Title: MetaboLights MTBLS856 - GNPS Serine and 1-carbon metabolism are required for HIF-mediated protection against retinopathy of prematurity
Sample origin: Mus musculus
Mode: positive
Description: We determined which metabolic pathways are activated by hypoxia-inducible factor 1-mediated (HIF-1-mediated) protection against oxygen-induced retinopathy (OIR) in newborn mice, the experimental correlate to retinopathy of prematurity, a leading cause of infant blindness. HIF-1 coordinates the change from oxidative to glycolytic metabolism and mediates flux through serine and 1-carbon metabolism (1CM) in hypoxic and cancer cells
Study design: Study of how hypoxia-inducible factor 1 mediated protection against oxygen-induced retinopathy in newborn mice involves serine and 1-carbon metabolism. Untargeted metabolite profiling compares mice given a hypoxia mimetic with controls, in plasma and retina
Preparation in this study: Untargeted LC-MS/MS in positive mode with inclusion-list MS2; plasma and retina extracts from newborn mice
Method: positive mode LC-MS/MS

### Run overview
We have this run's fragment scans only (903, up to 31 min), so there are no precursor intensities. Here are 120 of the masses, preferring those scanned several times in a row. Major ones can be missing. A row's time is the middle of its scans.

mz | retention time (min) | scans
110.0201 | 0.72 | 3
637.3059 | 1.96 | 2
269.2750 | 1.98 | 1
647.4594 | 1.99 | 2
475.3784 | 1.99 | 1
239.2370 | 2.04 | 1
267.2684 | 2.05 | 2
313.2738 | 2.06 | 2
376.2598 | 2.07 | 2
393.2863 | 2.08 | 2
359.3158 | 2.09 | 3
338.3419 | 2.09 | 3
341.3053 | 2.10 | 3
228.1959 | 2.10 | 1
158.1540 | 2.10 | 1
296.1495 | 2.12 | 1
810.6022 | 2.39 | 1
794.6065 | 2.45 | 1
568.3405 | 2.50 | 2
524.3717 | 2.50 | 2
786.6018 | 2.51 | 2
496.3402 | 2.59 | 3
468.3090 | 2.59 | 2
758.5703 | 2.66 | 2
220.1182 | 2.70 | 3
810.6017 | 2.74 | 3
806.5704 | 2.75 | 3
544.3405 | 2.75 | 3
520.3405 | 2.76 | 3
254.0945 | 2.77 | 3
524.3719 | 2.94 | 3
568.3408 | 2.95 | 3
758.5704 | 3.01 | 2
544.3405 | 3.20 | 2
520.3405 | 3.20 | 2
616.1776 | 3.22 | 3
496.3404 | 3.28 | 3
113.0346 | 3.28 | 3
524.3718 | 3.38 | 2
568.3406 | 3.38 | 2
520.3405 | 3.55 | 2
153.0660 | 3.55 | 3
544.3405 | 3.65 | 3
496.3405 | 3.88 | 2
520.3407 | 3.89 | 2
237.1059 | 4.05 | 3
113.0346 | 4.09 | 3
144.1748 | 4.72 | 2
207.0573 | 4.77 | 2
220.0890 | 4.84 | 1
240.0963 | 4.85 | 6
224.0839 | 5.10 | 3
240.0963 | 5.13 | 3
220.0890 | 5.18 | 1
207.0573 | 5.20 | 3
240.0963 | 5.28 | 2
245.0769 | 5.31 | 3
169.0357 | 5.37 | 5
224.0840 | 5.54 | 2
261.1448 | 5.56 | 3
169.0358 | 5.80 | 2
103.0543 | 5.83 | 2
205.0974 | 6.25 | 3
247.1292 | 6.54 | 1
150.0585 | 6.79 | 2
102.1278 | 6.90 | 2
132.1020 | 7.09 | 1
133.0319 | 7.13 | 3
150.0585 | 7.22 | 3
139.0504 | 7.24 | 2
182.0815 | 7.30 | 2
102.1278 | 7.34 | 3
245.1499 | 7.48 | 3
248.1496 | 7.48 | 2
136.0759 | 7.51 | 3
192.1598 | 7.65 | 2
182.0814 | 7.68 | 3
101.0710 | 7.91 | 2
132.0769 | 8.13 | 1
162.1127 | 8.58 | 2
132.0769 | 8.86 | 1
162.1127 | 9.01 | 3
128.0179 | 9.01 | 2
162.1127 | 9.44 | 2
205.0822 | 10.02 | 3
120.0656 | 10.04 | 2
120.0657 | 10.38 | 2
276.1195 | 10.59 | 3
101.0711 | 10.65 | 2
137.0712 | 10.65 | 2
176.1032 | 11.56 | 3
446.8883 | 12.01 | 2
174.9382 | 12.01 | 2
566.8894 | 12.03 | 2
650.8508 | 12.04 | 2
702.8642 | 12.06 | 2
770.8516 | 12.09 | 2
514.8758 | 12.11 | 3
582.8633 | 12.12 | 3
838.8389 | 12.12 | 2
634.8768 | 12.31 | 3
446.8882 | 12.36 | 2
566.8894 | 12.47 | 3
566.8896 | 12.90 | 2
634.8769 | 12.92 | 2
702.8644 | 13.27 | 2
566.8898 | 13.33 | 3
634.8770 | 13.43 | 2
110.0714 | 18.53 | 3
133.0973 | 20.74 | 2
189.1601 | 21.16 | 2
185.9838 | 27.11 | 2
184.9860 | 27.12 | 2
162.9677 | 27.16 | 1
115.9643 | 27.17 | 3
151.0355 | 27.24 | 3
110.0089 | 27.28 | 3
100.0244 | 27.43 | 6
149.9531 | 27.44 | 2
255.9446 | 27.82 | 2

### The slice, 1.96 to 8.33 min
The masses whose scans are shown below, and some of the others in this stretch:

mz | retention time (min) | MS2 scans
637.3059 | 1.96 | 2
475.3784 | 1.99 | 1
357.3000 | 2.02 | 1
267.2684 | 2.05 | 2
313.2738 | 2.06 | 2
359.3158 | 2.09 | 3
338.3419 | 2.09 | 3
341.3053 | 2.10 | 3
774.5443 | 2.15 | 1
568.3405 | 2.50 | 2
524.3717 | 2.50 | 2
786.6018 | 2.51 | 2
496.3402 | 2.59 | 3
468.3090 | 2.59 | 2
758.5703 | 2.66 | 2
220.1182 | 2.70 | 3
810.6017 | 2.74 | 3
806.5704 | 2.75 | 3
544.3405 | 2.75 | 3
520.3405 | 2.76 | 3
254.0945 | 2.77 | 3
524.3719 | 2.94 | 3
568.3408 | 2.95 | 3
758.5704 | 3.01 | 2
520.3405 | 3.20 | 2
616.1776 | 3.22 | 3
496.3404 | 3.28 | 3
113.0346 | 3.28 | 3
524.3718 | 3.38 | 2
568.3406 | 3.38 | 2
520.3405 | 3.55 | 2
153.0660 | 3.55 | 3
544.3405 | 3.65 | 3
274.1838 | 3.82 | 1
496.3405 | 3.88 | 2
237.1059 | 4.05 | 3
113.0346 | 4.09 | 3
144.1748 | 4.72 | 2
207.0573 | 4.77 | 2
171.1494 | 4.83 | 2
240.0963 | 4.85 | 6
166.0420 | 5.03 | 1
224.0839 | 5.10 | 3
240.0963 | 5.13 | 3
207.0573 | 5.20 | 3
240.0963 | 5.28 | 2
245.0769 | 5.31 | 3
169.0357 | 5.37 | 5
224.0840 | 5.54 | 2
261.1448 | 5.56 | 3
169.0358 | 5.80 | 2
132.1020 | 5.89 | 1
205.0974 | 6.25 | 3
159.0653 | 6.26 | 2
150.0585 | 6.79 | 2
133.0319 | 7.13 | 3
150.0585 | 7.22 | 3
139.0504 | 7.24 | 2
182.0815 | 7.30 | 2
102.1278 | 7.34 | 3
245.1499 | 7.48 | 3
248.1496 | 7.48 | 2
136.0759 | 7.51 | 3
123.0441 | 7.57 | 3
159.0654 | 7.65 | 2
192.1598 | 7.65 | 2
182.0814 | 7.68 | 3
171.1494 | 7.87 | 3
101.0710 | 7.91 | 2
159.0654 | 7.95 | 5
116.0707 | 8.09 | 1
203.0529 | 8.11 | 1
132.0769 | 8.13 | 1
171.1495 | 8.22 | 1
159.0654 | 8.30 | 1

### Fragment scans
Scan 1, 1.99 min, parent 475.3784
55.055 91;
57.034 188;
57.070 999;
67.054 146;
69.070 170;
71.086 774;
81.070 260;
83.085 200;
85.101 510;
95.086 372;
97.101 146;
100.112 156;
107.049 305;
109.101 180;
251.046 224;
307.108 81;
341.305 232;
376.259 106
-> Best ion formula, uncertain: C30H51O4+. Estimated probability 0.89.
Fragment ions:
m/z 55.055 C4H7+
m/z 57.034 C3H5O+
m/z 57.070 C4H9+
m/z 67.054 C5H7+
m/z 69.070 C5H9+
m/z 71.086 C5H11+
m/z 81.070 C6H9+
m/z 83.085 C6H11+
m/z 85.101 C6H13+
m/z 95.086 C7H11+
m/z 97.101 C7H13+
m/z 107.049 C7H7O+
m/z 109.101 C8H13+
m/z 341.305 C21H41O3+

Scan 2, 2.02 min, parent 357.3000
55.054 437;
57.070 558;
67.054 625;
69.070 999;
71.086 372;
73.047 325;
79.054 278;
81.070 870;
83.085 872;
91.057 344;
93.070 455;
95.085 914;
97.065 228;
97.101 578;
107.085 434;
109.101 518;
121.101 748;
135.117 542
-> A weak lead: MG 18:1, C21H40O4, [M+H]+. Estimated probability 0.51.
Fragment ions:
m/z 55.054 C4H7+
m/z 57.070 C4H9+
m/z 67.054 C5H7+
m/z 69.070 C5H9+
m/z 71.086 C5H11+
m/z 79.054 C6H7+
m/z 81.070 C6H9+
m/z 83.085 C6H11+
m/z 93.070 C7H9+
m/z 95.085 C7H11+
m/z 97.065 C6H9O+
m/z 97.101 C7H13+
m/z 107.085 C8H11+
m/z 109.101 C8H13+
m/z 121.101 C9H13+
m/z 135.117 C10H15+

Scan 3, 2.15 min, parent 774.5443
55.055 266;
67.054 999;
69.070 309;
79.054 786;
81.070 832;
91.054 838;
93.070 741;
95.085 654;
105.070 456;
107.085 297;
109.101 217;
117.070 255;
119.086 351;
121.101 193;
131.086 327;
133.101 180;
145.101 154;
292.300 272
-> Best ion formula, uncertain: C45H77NO7P+. Estimated probability 0.89.
Fragment ions:
m/z 55.055 C4H7+
m/z 67.054 C5H7+
m/z 69.070 C5H9+
m/z 79.054 C6H7+
m/z 81.070 C6H9+
m/z 91.054 C7H7+
m/z 93.070 C7H9+
m/z 95.085 C7H11+
m/z 105.070 C8H9+
m/z 107.085 C8H11+
m/z 109.101 C8H13+
m/z 117.070 C9H9+
m/z 119.086 C9H11+
m/z 121.101 C9H13+
m/z 131.086 C10H11+
m/z 133.101 C10H13+
m/z 145.101 C11H13+
m/z 292.300 C20H38N+

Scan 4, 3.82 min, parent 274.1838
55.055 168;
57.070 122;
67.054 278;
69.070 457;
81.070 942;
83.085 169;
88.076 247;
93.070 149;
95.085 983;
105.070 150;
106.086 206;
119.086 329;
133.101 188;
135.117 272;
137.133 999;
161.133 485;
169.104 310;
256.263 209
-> Best ion formula, uncertain: C14H28NO2S+. Estimated probability 0.78.
Fragment ions:
m/z 55.055 C4H7+
m/z 57.070 C4H9+
m/z 67.054 C5H7+
m/z 69.070 C5H9+
m/z 81.070 C6H9+
m/z 83.085 C6H11+
m/z 88.076 C4H10NO+
m/z 93.070 C7H9+
m/z 95.085 C7H11+
m/z 105.070 C8H9+
m/z 106.086 C4H12NO2+
m/z 119.086 C9H11+
m/z 133.101 C10H13+
m/z 135.117 C10H15+
m/z 137.133 C10H17+
m/z 161.133 C12H17+
m/z 169.104 C10H17S+

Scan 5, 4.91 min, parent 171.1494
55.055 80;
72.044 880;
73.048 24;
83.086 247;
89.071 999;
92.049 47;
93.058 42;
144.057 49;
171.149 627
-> Ion C9H19N2O+, likely [M+H]+ of C9H18N2O; structure open. Estimated probability 0.90.
Fragment ions:
m/z 55.055 C4H7+
m/z 72.044 C3H6NO+ (C6H13N lost)
m/z 83.086 C6H11+ (C3H8N2O lost)
m/z 89.071 C3H9N2O+ (C6H10 lost)
m/z 92.049 C6H6N+
m/z 171.149 C9H19N2O+ (precursor)
Chance of each structure for C9H18N2O [M+H]+:
3-Cyclohexyl-1,1-dimethylurea, CN(C)C(=O)NC1CCCCC1 0.28
other 0.72

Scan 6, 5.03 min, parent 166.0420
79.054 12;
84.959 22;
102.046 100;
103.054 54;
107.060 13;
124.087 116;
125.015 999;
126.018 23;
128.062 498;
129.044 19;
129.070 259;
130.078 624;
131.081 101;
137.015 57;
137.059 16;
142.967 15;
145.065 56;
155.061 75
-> Best ion formula, uncertain: C9H9ClN+. This ion alone may not settle the call.

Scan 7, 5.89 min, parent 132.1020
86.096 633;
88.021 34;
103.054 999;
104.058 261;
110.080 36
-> Ion C6H14NO2+, likely [M+H]+ of C6H13NO2; structure open. Much of the strong signal is not assigned to this ion.

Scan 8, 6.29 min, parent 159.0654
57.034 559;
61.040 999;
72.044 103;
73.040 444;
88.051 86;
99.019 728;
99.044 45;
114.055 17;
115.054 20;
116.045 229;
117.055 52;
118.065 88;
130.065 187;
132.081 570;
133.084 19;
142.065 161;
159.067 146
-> Best ion formula, uncertain: C7H11O4+. The call may need more than this one scan. Much of the strong signal is not assigned to this ion.

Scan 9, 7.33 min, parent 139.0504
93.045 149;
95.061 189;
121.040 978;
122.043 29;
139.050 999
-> [M+H]+ of C6H6N2O2, probably Urocanic acid, O=C(O)C=Cc1cnc[nH]1. Estimated probability 0.81.
Fragment ions:
m/z 93.045 C5H5N2+ (CH2O2 lost)
m/z 95.061 C5H7N2+ (CO2 lost)
m/z 121.040 C6H5N2O+ (H2O lost)
m/z 139.050 C6H7N2O2+ (precursor)
Chance of each structure for C6H6N2O2 [M+H]+:
Urocanic acid, O=C(O)C=Cc1cnc[nH]1 0.81
other 0.19

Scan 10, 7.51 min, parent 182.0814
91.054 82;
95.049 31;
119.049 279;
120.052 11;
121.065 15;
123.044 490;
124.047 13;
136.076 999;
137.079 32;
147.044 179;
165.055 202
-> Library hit: Tyrosine; C9H11NO3; [M+H]+; NC(Cc1ccc(O)cc1)C(=O)O.
Fragment ions:
m/z 91.054 C7H7+ (C2H5NO3 lost)
m/z 95.049 C6H7O+ (C3H5NO2 lost)
m/z 119.049 C8H7O+ (CH5NO2 lost)
m/z 123.044 C7H7O2+ (C2H5NO lost)
m/z 136.076 C8H10NO+ (CH2O2 lost)
m/z 147.044 C9H7O2+ (H2O + NH3 lost)
m/z 165.055 C9H9O3+ (NH3 lost)

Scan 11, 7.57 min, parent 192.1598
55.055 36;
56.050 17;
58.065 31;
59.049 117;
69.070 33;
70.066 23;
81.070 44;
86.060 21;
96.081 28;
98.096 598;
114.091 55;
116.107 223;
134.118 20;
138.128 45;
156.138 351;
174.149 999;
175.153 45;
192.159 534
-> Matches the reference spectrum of Triisopropanolamine. Formula C9H21NO3, ion [M+H]+, structure C(C)(O)CN(CC(C)O)CC(C)O.
Fragment ions:
m/z 59.049 C3H7O+
m/z 81.070 C6H9+
m/z 96.081 C6H10N+
m/z 98.096 C6H12N+
m/z 114.091 C6H12NO+
m/z 116.107 C6H14NO+ (C3H8O2 lost)
m/z 138.128 C9H16N+ (3 H2O lost)
m/z 156.138 C9H18NO+ (2 H2O lost)
m/z 174.149 C9H20NO2+ (H2O lost)
m/z 192.159 C9H22NO3+ (precursor)

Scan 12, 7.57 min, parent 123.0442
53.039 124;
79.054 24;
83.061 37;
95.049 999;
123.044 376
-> Ion formula C7H7O2+; adduct and structure open. Possibly formed in the source. Estimated probability 1.00.
Fragment ions:
m/z 53.039 C4H5+ (C3H2O2 lost)
m/z 95.049 C6H7O+ (CO lost)
m/z 123.044 C7H7O2+ (precursor)

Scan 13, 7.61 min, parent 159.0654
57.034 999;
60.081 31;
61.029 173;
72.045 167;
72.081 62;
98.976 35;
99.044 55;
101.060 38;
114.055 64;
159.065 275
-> Ion formula C7H11O4+; adduct and structure open. Estimated probability 1.00.
Fragment ions:
m/z 57.034 C3H5O+
m/z 61.029 C2H5O2+ (C5H6O2 lost)
m/z 99.044 C5H7O2+ (C2H4O2 lost)
m/z 159.065 C7H11O4+ (precursor)

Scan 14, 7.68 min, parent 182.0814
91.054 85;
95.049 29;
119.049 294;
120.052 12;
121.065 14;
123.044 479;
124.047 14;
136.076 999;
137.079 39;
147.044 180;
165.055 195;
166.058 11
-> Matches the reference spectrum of Tyrosine. Formula C9H11NO3, ion [M+H]+, structure c1cc(O)ccc1CC(N)C(=O)O.
Fragment ions:
m/z 91.054 C7H7+ (C2H5NO3 lost)
m/z 95.049 C6H7O+ (C3H5NO2 lost)
m/z 119.049 C8H7O+ (CH5NO2 lost)
m/z 123.044 C7H7O2+ (C2H5NO lost)
m/z 136.076 C8H10NO+ (CH2O2 lost)
m/z 147.044 C9H7O2+ (H2O + NH3 lost)
m/z 165.055 C9H9O3+ (NH3 lost)

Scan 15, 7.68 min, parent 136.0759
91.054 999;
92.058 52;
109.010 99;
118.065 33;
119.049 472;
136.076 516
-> Ion formula C8H10NO+; adduct and structure open. Possibly formed in the source. Estimated probability 1.00.
Fragment ions:
m/z 91.054 C7H7+ (CH3NO lost)
m/z 119.049 C8H7O+ (NH3 lost)
m/z 136.076 C8H10NO+ (precursor)

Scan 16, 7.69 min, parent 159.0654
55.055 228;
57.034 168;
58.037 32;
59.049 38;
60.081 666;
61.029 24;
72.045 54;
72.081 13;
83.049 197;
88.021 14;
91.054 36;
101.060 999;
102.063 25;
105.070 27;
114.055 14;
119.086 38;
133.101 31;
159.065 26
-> Ion formula C7H11O4+; adduct and structure open. Estimated probability 0.92.
Fragment ions:
m/z 55.055 C4H7+
m/z 57.034 C3H5O+
m/z 83.049 C5H7O+ (C2H4O3 lost)
m/z 101.060 C5H9O2+ (C2H2O2 lost)
m/z 159.065 C7H11O4+ (precursor)

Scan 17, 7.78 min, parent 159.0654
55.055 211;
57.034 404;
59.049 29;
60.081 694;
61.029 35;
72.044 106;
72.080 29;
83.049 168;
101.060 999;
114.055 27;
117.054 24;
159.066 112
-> Ion formula C7H11O4+; adduct and structure open. Estimated probability 0.92.
Fragment ions:
m/z 55.055 C4H7+
m/z 57.034 C3H5O+
m/z 83.049 C5H7O+ (C2H4O3 lost)
m/z 101.060 C5H9O2+ (C2H2O2 lost)
m/z 159.066 C7H11O4+ (precursor)

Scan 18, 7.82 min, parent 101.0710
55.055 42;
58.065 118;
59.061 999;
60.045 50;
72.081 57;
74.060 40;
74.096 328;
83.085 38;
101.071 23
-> Ion C4H9N2O+, likely [M+H]+ of C4H8N2O; structure open. Estimated probability 0.91.
Fragment ions:
m/z 58.065 C3H8N+ (HNCO lost)
m/z 59.061 C2H7N2+ (C2H2O lost)
m/z 60.045 C2H6NO+ (C2H3N lost)
m/z 101.071 C4H9N2O+ (precursor)
Chance of each structure for C4H8N2O [M+H]+:
CC(=O)N(C)C=N (in silico) 0.20
other 0.80

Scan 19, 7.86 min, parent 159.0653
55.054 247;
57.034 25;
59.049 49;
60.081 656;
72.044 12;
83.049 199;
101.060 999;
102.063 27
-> Ion formula C7H11O4+; adduct and structure open. Estimated probability 0.92.
Fragment ions:
m/z 55.054 C4H7+
m/z 59.049 C3H7O+
m/z 83.049 C5H7O+ (C2H4O3 lost)
m/z 101.060 C5H9O2+ (C2H2O2 lost)

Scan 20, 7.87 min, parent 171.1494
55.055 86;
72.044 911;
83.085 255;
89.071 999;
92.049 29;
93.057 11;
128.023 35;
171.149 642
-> Ion C9H19N2O+, likely [M+H]+ of C9H18N2O; structure open. Estimated probability 0.90.
Fragment ions:
m/z 55.055 C4H7+
m/z 72.044 C3H6NO+ (C6H13N lost)
m/z 83.085 C6H11+ (C3H8N2O lost)
m/z 89.071 C3H9N2O+ (C6H10 lost)
m/z 171.149 C9H19N2O+ (precursor)
Chance of each structure for C9H18N2O [M+H]+:
3-Cyclohexyl-1,1-dimethylurea, CN(C)C(=O)NC1CCCCC1 0.28
other 0.72

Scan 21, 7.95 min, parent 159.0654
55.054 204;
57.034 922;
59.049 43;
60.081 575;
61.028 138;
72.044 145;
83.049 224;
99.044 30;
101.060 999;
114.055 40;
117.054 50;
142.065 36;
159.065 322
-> Ion formula C7H11O4+; adduct and structure open. Estimated probability 0.92.
Fragment ions:
m/z 55.054 C4H7+
m/z 57.034 C3H5O+
m/z 59.049 C3H7O+
m/z 61.028 C2H5O2+ (C5H6O2 lost)
m/z 83.049 C5H7O+ (C2H4O3 lost)
m/z 101.060 C5H9O2+ (C2H2O2 lost)
m/z 117.054 C5H9O3+ (C2H2O lost)
m/z 159.065 C7H11O4+ (precursor)

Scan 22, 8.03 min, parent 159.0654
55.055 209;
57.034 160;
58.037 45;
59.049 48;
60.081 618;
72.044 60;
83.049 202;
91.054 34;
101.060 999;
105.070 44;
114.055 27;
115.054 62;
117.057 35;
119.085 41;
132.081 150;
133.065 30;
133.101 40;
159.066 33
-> Ion formula C7H11O4+; adduct and structure open. Estimated probability 0.92.
Fragment ions:
m/z 55.055 C4H7+
m/z 57.034 C3H5O+
m/z 59.049 C3H7O+
m/z 83.049 C5H7O+ (C2H4O3 lost)
m/z 101.060 C5H9O2+ (C2H2O2 lost)
m/z 159.066 C7H11O4+ (precursor)

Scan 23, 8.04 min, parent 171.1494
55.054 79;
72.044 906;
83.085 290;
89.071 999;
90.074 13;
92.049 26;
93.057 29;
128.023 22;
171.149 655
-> Ion C9H19N2O+, likely [M+H]+ of C9H18N2O; structure open. Estimated probability 0.90.
Fragment ions:
m/z 55.054 C4H7+
m/z 72.044 C3H6NO+ (C6H13N lost)
m/z 83.085 C6H11+ (C3H8N2O lost)
m/z 89.071 C3H9N2O+ (C6H10 lost)
m/z 171.149 C9H19N2O+ (precursor)
Chance of each structure for C9H18N2O [M+H]+:
3-Cyclohexyl-1,1-dimethylurea, CN(C)C(=O)NC1CCCCC1 0.28
other 0.72

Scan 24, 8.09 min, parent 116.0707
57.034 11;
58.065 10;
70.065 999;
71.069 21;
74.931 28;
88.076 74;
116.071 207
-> Likely Proline, O=C(O)C1CCCN1 or a close isomer (C5H9NO2, [M+H]+). Estimated probability 0.77.
Fragment ions:
m/z 70.065 C4H8N+ (CH2O2 lost)
m/z 88.076 C4H10NO+ (CO lost)
m/z 116.071 C5H10NO2+ (precursor)
Chance of each structure for C5H9NO2 [M+H]+:
Proline, O=C(O)C1CCCN1 0.38
other 0.62

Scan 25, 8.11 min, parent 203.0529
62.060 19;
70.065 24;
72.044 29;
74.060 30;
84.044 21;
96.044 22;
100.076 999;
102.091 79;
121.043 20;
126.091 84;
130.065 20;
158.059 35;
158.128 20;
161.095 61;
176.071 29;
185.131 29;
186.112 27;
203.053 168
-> Best ion formula, uncertain: C6H12NaO6+. Much of the strong signal is not assigned to this ion.

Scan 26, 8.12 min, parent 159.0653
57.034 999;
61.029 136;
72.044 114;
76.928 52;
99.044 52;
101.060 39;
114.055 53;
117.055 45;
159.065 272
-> Ion formula C7H11O4+; adduct and structure open. Estimated probability 1.00.
Fragment ions:
m/z 57.034 C3H5O+
m/z 61.029 C2H5O2+ (C5H6O2 lost)
m/z 99.044 C5H7O2+ (C2H4O2 lost)
m/z 117.055 C5H9O3+ (C2H2O lost)
m/z 159.065 C7H11O4+ (precursor)

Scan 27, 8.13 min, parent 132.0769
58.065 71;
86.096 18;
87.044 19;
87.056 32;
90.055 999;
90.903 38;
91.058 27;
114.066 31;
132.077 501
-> Tentatively Creatine, CN(CC(=O)O)C(=N)N or a related isomer (C4H9N3O2, [M+H]+). Estimated probability 0.64. Class: Carboxylic acids and derivatives.
Fragment ions:
m/z 58.065 C3H8N+ (CH2N2O2 lost)
m/z 90.055 C3H8NO2+ (CH2N2 lost)
m/z 132.077 C4H10N3O2+ (precursor)
Chance of each structure for C4H9N3O2 [M+H]+:
Creatine, CN(CC(=O)O)C(=N)N 0.43
other 0.57

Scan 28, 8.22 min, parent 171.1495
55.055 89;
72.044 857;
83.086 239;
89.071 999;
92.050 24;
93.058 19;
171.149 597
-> Ion C9H19N2O+, likely [M+H]+ of C9H18N2O; structure open. Estimated probability 0.91.
Fragment ions:
m/z 55.055 C4H7+
m/z 72.044 C3H6NO+ (C6H13N lost)
m/z 83.086 C6H11+ (C3H8N2O lost)
m/z 89.071 C3H9N2O+ (C6H10 lost)
m/z 171.149 C9H19N2O+ (precursor)
Chance of each structure for C9H18N2O [M+H]+:
3-Cyclohexyl-1,1-dimethylurea, CN(C)C(=O)NC1CCCCC1 0.28
other 0.72

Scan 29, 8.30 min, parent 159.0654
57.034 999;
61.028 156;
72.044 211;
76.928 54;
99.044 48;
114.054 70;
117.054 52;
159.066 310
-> Ion formula C7H11O4+; adduct and structure open. Estimated probability 1.00.
Fragment ions:
m/z 57.034 C3H5O+
m/z 61.028 C2H5O2+ (C5H6O2 lost)
m/z 99.044 C5H7O2+ (C2H4O2 lost)
m/z 117.054 C5H9O3+ (C2H2O lost)
m/z 159.066 C7H11O4+ (precursor)

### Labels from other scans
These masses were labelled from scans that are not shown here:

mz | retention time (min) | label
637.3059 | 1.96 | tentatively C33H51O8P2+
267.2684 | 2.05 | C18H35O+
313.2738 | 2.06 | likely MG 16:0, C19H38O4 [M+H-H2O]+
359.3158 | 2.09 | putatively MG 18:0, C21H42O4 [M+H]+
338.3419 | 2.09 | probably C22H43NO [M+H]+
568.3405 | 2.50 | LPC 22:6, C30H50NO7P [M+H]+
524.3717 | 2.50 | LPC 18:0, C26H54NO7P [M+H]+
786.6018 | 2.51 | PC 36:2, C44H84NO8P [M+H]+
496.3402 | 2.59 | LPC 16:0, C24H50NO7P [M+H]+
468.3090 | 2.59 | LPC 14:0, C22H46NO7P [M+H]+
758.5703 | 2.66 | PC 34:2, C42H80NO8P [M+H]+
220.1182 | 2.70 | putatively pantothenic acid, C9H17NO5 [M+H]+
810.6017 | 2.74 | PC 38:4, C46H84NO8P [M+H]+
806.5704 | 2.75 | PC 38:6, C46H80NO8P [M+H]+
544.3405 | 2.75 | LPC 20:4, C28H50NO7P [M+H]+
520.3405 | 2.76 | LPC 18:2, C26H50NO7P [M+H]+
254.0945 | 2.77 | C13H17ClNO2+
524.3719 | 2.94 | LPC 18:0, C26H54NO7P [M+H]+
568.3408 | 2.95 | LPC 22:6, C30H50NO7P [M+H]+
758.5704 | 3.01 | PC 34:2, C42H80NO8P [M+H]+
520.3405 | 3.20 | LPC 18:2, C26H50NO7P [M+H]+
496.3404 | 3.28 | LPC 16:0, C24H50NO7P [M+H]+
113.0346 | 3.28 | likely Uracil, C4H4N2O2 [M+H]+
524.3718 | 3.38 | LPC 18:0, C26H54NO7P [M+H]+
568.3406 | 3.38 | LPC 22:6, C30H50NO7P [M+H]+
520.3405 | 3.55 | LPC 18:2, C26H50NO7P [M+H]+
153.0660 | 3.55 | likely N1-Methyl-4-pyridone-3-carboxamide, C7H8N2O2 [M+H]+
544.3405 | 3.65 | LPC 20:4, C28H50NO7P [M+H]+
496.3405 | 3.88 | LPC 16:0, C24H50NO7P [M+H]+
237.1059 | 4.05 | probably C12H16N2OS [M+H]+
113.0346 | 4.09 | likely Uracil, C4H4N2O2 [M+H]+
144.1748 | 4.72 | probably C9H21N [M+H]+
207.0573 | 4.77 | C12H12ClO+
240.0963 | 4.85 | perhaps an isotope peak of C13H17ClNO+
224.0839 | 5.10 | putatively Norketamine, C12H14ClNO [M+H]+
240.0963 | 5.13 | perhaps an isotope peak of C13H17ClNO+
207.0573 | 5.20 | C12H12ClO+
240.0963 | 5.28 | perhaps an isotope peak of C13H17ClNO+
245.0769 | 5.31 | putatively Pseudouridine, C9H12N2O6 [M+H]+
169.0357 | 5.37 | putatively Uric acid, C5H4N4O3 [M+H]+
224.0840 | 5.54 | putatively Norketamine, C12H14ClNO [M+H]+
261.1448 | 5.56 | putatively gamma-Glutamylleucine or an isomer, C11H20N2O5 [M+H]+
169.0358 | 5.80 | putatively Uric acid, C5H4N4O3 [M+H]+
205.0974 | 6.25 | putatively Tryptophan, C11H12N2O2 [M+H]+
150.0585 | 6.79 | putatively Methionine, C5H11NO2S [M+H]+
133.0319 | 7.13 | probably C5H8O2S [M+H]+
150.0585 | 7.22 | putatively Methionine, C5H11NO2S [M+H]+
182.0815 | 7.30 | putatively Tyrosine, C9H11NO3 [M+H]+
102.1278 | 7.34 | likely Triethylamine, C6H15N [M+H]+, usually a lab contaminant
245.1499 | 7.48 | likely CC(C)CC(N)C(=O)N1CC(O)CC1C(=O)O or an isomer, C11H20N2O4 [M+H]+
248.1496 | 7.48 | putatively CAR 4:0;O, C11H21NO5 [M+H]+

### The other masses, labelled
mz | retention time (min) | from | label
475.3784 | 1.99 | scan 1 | tentatively C30H51O4+
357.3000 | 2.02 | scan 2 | tentatively MG 18:1, C21H40O4 [M+H]+
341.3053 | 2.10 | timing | probably [M+H-H2O]+ of the molecule that gives 359.3158 (putatively MG 18:0)
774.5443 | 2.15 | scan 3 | tentatively C45H77NO7P+
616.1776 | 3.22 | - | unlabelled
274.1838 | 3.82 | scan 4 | tentatively C14H28NO2S+
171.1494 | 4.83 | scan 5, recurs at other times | probably C9H18N2O [M+H]+ (perhaps background, or a peak's tail)
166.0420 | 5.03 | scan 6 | tentatively C9H9ClN+
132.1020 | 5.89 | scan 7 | probably C6H13NO2 [M+H]+ (the spectrum may be mixed)
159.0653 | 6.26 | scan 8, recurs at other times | tentatively C7H11O4+ (the spectrum may be mixed) (perhaps background, or a peak's tail)
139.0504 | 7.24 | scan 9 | likely Urocanic acid, C6H6N2O2 [M+H]+
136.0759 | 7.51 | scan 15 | C8H10NO+
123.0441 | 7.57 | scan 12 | C7H7O2+
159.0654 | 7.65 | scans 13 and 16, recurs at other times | C7H11O4+ (perhaps background, or a peak's tail)
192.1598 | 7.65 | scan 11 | putatively Triisopropanolamine, C9H21NO3 [M+H]+, usually a lab contaminant
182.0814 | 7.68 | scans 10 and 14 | putatively Tyrosine, C9H11NO3 [M+H]+
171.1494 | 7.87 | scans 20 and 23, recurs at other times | probably C9H18N2O [M+H]+ (perhaps background, or a peak's tail)
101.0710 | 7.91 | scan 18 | probably C4H8N2O [M+H]+
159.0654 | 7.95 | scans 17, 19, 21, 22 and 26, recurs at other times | C7H11O4+ (perhaps background, or a peak's tail)
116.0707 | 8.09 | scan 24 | likely Proline or an isomer, C5H9NO2 [M+H]+
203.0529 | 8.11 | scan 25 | tentatively C6H12NaO6+ (the spectrum may be mixed)
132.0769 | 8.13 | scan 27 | tentatively Creatine or an isomer, C4H9N3O2 [M+H]+
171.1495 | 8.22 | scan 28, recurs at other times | probably C9H18N2O [M+H]+ (perhaps background, or a peak's tail)
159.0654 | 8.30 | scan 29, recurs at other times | C7H11O4+ (perhaps background, or a peak's tail)

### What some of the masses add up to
- At 2.09 min, 2 masses probably come from one molecule, putatively MG 18:0 (C21H42O4): 359.3158 [M+H]+ and 341.3053 [M+H-H2O]+.